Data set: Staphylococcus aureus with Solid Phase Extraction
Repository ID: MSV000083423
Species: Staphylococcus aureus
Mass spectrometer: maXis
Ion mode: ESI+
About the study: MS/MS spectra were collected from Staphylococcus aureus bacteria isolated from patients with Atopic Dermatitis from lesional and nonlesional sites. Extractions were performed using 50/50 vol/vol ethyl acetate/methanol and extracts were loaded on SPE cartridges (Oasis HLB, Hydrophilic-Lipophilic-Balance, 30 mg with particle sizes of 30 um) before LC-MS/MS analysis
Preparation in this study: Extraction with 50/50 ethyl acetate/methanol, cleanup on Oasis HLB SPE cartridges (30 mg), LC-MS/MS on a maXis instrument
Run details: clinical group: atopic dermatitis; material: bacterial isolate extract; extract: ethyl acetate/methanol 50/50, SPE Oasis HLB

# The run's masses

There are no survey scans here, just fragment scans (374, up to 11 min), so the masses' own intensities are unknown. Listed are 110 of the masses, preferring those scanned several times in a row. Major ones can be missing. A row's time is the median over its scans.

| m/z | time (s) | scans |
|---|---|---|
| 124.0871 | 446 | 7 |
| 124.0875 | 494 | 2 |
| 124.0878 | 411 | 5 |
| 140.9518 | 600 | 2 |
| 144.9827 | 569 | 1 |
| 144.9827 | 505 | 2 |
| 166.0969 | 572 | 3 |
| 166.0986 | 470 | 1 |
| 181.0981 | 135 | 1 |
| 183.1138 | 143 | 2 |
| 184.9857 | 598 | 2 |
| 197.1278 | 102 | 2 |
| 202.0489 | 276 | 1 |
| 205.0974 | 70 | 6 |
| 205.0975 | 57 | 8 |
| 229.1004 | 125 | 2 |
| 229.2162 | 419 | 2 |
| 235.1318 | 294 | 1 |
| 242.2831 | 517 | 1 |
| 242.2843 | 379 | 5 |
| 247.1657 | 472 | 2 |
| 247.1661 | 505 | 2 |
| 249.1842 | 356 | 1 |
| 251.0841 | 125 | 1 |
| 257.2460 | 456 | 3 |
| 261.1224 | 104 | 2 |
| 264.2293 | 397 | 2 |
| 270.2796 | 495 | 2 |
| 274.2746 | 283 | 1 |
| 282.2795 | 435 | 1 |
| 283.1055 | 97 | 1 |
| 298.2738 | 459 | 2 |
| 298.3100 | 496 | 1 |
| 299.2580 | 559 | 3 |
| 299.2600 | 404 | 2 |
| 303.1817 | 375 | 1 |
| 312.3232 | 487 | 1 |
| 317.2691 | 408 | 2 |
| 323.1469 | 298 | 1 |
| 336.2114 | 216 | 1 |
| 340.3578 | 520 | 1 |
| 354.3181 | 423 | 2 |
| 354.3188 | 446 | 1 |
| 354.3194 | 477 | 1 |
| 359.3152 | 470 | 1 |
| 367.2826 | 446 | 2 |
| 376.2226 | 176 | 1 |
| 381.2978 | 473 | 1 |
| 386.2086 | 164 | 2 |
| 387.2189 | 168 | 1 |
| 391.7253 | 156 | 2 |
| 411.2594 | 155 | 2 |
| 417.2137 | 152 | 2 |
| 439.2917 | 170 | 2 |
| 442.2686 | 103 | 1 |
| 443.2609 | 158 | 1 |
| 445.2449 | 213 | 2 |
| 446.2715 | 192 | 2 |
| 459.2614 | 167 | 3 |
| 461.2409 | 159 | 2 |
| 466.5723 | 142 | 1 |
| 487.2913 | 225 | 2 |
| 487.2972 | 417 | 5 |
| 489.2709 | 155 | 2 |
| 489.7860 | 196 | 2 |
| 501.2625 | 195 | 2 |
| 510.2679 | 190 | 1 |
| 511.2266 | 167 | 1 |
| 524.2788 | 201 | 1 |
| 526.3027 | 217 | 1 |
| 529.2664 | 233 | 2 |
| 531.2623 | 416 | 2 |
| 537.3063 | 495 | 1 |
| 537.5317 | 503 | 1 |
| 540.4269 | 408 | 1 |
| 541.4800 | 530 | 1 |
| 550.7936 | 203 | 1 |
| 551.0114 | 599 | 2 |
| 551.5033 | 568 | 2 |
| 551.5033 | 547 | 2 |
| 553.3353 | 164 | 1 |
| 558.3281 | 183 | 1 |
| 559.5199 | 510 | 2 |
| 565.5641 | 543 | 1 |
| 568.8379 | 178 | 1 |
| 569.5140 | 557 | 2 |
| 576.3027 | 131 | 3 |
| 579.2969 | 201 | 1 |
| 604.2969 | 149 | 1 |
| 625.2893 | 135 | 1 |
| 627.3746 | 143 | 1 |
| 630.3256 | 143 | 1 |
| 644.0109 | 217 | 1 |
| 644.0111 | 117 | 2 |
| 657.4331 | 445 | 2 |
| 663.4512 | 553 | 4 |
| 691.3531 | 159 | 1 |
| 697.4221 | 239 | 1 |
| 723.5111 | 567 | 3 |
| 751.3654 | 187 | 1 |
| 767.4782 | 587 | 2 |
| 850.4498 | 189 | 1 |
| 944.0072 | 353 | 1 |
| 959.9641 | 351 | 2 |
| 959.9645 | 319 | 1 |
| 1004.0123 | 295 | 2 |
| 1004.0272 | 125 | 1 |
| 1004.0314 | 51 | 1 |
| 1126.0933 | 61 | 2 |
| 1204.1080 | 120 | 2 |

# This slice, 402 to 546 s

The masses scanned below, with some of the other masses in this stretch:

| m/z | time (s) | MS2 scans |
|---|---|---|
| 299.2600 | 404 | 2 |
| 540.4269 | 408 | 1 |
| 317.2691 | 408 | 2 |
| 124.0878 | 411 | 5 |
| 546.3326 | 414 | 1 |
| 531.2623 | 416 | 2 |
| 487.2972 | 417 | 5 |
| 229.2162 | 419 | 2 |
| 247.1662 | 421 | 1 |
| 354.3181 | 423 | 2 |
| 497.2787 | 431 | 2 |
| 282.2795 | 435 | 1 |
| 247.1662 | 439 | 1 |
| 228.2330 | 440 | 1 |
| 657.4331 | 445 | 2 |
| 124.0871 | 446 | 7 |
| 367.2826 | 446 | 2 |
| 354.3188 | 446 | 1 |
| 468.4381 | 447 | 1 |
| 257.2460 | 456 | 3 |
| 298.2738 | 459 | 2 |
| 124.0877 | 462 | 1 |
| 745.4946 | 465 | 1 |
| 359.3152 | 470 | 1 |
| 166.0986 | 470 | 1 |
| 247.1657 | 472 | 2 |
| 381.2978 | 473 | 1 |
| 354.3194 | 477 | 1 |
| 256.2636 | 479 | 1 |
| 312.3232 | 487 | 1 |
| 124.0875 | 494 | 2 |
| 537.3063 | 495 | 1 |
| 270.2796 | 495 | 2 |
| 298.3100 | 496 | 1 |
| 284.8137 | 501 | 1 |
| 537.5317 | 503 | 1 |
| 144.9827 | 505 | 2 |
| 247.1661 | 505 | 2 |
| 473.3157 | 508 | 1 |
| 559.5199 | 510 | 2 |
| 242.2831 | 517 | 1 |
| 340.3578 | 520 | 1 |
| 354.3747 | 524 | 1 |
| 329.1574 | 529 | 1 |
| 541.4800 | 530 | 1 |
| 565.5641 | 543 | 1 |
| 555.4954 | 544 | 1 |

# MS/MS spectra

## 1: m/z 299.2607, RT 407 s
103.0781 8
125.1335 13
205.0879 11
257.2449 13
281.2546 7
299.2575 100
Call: Ion formula probably C18H35O3+. This scan alone may not settle the call. Confidence 0.84.
Assigned peaks:
- 125.1335: C9H17+ (loss of C9H18O3)
- 257.2449: C16H33O2+ (loss of C2H2O)
- 299.2575: C18H35O3+ precursor
Ranked candidates for C18H34O3 [M+H]+:
- FA 18:1+1O, CCCCCCCCC1OC1CCCCCCCC(=O)O: 38%
- 10-Oxooctadecanoic acid, CCCCCCCCC(=O)CCCCCCCCC(=O)O: 4%
- none of these: 58%

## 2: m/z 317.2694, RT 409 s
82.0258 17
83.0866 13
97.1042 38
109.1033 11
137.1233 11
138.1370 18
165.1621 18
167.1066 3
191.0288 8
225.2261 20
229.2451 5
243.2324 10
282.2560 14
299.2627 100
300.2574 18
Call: Composition C18H37O4+; not identified further. This scan alone may not settle the call.

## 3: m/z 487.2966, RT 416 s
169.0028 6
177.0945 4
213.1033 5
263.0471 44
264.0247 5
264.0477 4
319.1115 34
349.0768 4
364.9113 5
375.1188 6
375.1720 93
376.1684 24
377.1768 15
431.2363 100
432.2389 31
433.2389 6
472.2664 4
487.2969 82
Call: Tentatively CC(C)(C)c1cc2c(c(C(C)(C)C)c1)OP(=O)(O)Oc1c(cc(C(C)(C)C)cc1C(C)(C)C)C2 (C29H43O4P, [M+H]+). Confidence 0.55. Class: Organic phosphoric acids and derivatives.
Assigned peaks:
- 169.0028: C7H6O3P+
- 319.1115: C17H20O4P+ (loss of C12H24)
- 375.1720: C21H28O4P+ (loss of C8H16)
- 431.2363: C25H36O4P+ (loss of C4H8)
- 487.2969: C29H44O4P+ precursor
Ranked candidates for C29H43O4P [M+H]+:
- CC(C)(C)c1cc2c(c(C(C)(C)C)c1)OP(=O)(O)Oc1c(cc(C(C)(C)C)cc1C(C)(C)C)C2: 55%
- COP1(=O)Oc2c(cc(C(C)(C)C)cc2C(C)(C)C)-c2cc(C(C)(C)C)cc(C(C)(C)C)c2O1: 3%
- CC(C)(C)c1cc(C(C)(C)C)c2cc1Cc1cc(c(C(C)(C)C)cc1C(C)(C)C)OP(=O)(O)O2: 3%
- none of these: 39%

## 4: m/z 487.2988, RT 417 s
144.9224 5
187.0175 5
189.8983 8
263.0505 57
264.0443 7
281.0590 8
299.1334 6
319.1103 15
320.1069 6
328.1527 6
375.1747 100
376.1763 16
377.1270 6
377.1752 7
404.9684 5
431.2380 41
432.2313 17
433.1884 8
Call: Ion formula probably C29H44O4P+. This scan alone may not settle the call.

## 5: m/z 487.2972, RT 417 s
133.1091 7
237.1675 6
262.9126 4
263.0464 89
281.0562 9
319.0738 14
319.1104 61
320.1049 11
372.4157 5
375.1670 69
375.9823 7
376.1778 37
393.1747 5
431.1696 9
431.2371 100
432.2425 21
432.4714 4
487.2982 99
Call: Tentatively CC(C)(C)c1cc2c(c(C(C)(C)C)c1)OP(=O)(O)Oc1c(cc(C(C)(C)C)cc1C(C)(C)C)C2 (C29H43O4P, [M+H]+). Confidence 0.55. Class: Organic phosphoric acids and derivatives.
Assigned peaks:
- 319.1104: C17H20O4P+ (loss of C12H24)
- 375.1670: C21H28O4P+ (loss of C8H16)
- 431.2371: C25H36O4P+ (loss of C4H8)
- 487.2982: C29H44O4P+ precursor
Ranked candidates for C29H43O4P [M+H]+:
- CC(C)(C)c1cc2c(c(C(C)(C)C)c1)OP(=O)(O)Oc1c(cc(C(C)(C)C)cc1C(C)(C)C)C2: 55%
- COP1(=O)Oc2c(cc(C(C)(C)C)cc2C(C)(C)C)-c2cc(C(C)(C)C)cc(C(C)(C)C)c2O1: 3%
- CC(C)(C)c1cc(C(C)(C)C)c2cc1Cc1cc(c(C(C)(C)C)cc1C(C)(C)C)OP(=O)(O)O2: 3%
- none of these: 39%

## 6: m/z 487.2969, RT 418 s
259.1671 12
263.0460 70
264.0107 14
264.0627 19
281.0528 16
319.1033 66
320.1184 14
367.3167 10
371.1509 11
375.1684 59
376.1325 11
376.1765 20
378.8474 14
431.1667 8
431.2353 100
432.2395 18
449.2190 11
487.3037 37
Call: Tentatively CC(C)(C)c1cc2c(c(C(C)(C)C)c1)OP(=O)(O)Oc1c(cc(C(C)(C)C)cc1C(C)(C)C)C2 (C29H43O4P, [M+H]+). Confidence 0.53. Class: Organic phosphoric acids and derivatives.
Assigned peaks:
- 375.1684: C21H28O4P+ (loss of C8H16)
- 431.2353: C25H36O4P+ (loss of C4H8)
Ranked candidates for C29H43O4P [M+H]+:
- CC(C)(C)c1cc2c(c(C(C)(C)C)c1)OP(=O)(O)Oc1c(cc(C(C)(C)C)cc1C(C)(C)C)C2: 53%
- COP1(=O)Oc2c(cc(C(C)(C)C)cc2C(C)(C)C)-c2cc(C(C)(C)C)cc(C(C)(C)C)c2O1: 3%
- CC(C)(C)c1cc(C(C)(C)C)c2cc1Cc1cc(c(C(C)(C)C)cc1C(C)(C)C)OP(=O)(O)O2: 3%
- none of these: 41%

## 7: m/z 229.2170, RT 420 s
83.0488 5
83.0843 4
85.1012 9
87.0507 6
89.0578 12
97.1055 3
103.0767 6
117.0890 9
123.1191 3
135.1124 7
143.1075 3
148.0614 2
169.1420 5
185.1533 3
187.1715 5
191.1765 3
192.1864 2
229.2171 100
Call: C14H29O2+; most likely C14H28O2 as [M+H]+. No structure assigned. Confidence 0.93. Class: Fatty Acyls.
Assigned peaks:
- 83.0488: C5H7O+
- 83.0843: C6H11+ (loss of C8H18O2)
- 85.1012: C6H13+ (loss of C8H16O2)
- 103.0767: C5H11O2+ (loss of C9H18)
- 117.0890: C6H13O2+ (loss of C8H16)
- 143.1075: C8H15O2+ (loss of C6H14)
- 185.1533: C11H21O2+ (loss of C3H8)
- 229.2171: C14H29O2+ precursor
Ranked candidates for C14H28O2 [M+H]+:
- Ethyl dodecanoate, CCCCCCCCCCCC(=O)OCC: 36%
- Myristic acid, CCCCCCCCCCCCCC(=O)O: 10%
- Dodecyl acetate, CCCCCCCCCCCCOC(C)=O: 7%
- 7,11-dimethyldodecanoic acid, CC(C)CCCC(C)CCCCCC(=O)O: 6%
- none of these: 41%

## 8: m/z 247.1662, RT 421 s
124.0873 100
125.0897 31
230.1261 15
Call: Composition C12H19N6+; not identified further. This scan alone may not settle the call. Confidence 0.96.
Assigned peaks:
- 124.0873: C6H10N3+ (loss of C6H9N3)

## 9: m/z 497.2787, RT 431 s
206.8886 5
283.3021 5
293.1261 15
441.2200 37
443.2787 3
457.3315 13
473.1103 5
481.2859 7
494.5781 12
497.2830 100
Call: Composition C28H43NaO4P+; not identified further. Another ion of the same compound would help confirm this.

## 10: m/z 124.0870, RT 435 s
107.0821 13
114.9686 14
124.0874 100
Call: Ion formula probably C6H10N3+. Possibly formed in the source.

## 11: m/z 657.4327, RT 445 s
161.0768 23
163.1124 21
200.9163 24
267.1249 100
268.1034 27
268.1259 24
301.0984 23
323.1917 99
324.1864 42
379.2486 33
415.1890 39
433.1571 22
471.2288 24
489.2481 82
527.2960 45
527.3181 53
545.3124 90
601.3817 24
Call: Composition C39H61O8+; not identified further. This scan alone may not settle the call. Much of the strong signal is not assigned to this ion.

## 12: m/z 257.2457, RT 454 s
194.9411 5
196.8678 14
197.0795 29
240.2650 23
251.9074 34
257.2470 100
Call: Ion formula probably C16H33O2+. This scan alone may not settle the call.

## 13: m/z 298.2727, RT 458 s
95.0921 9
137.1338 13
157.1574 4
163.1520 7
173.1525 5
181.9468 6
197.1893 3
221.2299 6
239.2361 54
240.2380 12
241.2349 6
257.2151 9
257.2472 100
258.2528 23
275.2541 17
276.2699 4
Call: Composition C18H36NO2+; not identified further. Confidence 0.95.
Assigned peaks:
- 157.1574: C10H21O+ (loss of C8H15NO)
- 173.1525: C10H21O2+ (loss of C8H15N)
- 239.2361: C16H31O+ (loss of C2H5NO)
- 257.2472: C16H33O2+ (loss of C2H3N)

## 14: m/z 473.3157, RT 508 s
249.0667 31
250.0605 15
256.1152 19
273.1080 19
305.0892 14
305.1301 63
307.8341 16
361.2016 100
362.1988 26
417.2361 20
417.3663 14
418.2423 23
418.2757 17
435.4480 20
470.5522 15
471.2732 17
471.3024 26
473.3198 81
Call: Composition C29H46O3P+; not identified further. This scan alone may not settle the call. Much of the strong signal is not assigned to this ion.

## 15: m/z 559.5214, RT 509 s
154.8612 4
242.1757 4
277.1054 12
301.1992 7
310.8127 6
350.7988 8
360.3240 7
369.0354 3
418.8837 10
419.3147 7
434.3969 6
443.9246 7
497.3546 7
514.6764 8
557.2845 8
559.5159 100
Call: Ion formula probably C34H68N2NaO2+. Another ion of the same compound would help confirm this.

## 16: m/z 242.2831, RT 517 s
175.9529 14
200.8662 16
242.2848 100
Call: Ion formula probably C16H36N+. This scan alone may not settle the call.

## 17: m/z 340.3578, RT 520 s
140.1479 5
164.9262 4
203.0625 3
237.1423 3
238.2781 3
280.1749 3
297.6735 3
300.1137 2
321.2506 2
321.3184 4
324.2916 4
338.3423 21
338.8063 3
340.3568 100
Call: Composition C22H46NO+; not identified further. This scan alone may not settle the call.

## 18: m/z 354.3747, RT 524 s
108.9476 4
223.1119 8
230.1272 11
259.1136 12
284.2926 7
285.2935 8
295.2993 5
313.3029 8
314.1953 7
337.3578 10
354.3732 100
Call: Ion formula probably C23H48NO+. This scan alone may not settle the call.

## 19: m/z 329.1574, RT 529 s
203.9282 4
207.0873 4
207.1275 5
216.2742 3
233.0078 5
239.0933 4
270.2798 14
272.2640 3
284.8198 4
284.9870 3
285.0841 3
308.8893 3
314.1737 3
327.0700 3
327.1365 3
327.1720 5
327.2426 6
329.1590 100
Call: Formula: undetermined. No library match.

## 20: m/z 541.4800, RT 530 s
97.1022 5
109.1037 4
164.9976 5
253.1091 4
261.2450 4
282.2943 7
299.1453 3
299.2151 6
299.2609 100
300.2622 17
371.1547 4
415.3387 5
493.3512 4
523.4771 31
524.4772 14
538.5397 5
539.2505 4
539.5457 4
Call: Composition C33H65O5+; not identified further. This scan alone may not settle the call.

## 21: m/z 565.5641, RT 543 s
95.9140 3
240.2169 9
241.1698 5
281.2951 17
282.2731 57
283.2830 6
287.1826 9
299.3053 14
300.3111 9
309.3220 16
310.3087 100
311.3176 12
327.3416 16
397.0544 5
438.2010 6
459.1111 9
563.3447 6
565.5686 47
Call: C36H73N2O2+; most likely C36H72N2O2 as [M+H]+. No structure assigned. Confidence 0.97.
Assigned peaks:
- 281.2951: C18H37N2+
- 299.3053: C18H39N2O+
- 309.3220: C20H41N2+
- 310.3087: C20H40NO+
- 565.5686: C36H73N2O2+ precursor
Ranked candidates for C36H72N2O2 [M+H]+:
- N-[2-(hexadecanoylamino)ethyl]octadecanamide, CCCCCCCCCCCCCCCCCC(=O)NCCNC(=O)CCCCCCCCCCCCCCC: 56%
- none of these: 44%

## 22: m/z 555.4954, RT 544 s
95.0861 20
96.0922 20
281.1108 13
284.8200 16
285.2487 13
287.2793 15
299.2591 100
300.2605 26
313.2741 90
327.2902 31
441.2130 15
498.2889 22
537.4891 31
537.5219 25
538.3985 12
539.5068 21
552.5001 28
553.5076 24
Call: C34H67O5+; most likely C34H66O5 as [M+H]+. No structure assigned. Confidence 0.76. Class: Glycerolipids.
Assigned peaks:
- 95.0861: C7H11+
- 299.2591: C18H35O3+
- 313.2741: C19H37O3+
- 327.2902: C20H39O3+
- 537.4891: C34H65O4+ (loss of H2O)

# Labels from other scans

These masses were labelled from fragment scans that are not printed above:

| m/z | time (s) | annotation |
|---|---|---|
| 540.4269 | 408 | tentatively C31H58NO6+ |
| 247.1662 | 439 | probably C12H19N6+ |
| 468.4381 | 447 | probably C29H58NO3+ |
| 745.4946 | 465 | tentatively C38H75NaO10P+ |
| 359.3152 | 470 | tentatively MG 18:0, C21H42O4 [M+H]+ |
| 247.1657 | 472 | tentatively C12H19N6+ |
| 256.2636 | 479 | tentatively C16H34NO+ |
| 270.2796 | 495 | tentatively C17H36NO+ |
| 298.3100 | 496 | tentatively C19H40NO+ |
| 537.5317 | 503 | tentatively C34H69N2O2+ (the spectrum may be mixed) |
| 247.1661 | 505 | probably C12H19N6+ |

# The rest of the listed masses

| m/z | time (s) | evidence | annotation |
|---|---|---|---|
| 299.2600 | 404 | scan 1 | tentatively C18H35O3+ |
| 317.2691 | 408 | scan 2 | probably C18H37O4+ |
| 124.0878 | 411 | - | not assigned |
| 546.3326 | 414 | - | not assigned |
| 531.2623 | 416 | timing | probably [M+2Na-H]+ of the molecule that gives 487.2972 (C29H43O4P), usually a lab contaminant |
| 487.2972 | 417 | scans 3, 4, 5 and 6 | tentatively CC(C)(C)c1cc2c(c(C(C)(C)C)c1)OP(=O)(O)Oc1c(cc(C(C)(C)C)cc1C(C)(C)C)C2, C29H43O4P [M+H]+, usually a lab contaminant |
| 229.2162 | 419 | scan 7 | probably C14H28O2 [M+H]+ |
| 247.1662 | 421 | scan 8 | probably C12H19N6+ |
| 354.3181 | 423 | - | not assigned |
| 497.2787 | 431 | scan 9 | probably C28H43NaO4P+ |
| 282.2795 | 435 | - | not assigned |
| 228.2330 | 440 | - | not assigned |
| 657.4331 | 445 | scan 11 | probably C39H61O8+ (the spectrum may be mixed) |
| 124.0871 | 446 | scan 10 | tentatively C6H10N3+ |
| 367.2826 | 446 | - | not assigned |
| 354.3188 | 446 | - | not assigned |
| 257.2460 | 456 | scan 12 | tentatively C16H33O2+ |
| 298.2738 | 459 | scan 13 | C18H36NO2+ |
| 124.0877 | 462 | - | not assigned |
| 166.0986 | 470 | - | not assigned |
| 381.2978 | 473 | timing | probably [M+Na]+ of the molecule that gives 359.3152 (tentatively MG 18:0) |
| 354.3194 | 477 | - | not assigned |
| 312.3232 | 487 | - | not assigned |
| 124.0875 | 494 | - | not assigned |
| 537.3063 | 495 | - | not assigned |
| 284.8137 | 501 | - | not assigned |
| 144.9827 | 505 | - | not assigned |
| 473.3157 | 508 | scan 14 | probably C29H46O3P+ (the spectrum may be mixed) |
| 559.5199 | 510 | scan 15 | tentatively C34H68N2NaO2+ |
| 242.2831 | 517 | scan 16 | tentatively C16H36N+ |
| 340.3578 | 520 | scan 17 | probably C22H46NO+ |
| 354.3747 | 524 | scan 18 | tentatively C23H48NO+ |
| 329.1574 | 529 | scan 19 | not assigned |
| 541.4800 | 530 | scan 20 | probably C33H65O5+ |
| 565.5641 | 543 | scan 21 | probably C36H72N2O2 [M+H]+ |
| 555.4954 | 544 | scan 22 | probably C34H66O5 [M+H]+ |

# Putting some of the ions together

- At 417 s, 2 masses probably come from one molecule, tentatively CC(C)(C)c1cc2c(c(C(C)(C)C)c1)OP(=O)(O)Oc1c(cc(C(C)(C)C)cc1C(C)(C)C)C2 (C29H43O4P), usually a lab contaminant: 487.2972 [M+H]+ and 531.2623 [M+2Na-H]+.
- At 470 s, 2 masses probably come from one molecule, tentatively MG 18:0 (C21H42O4): 359.3152 [M+H]+ and 381.2978 [M+Na]+.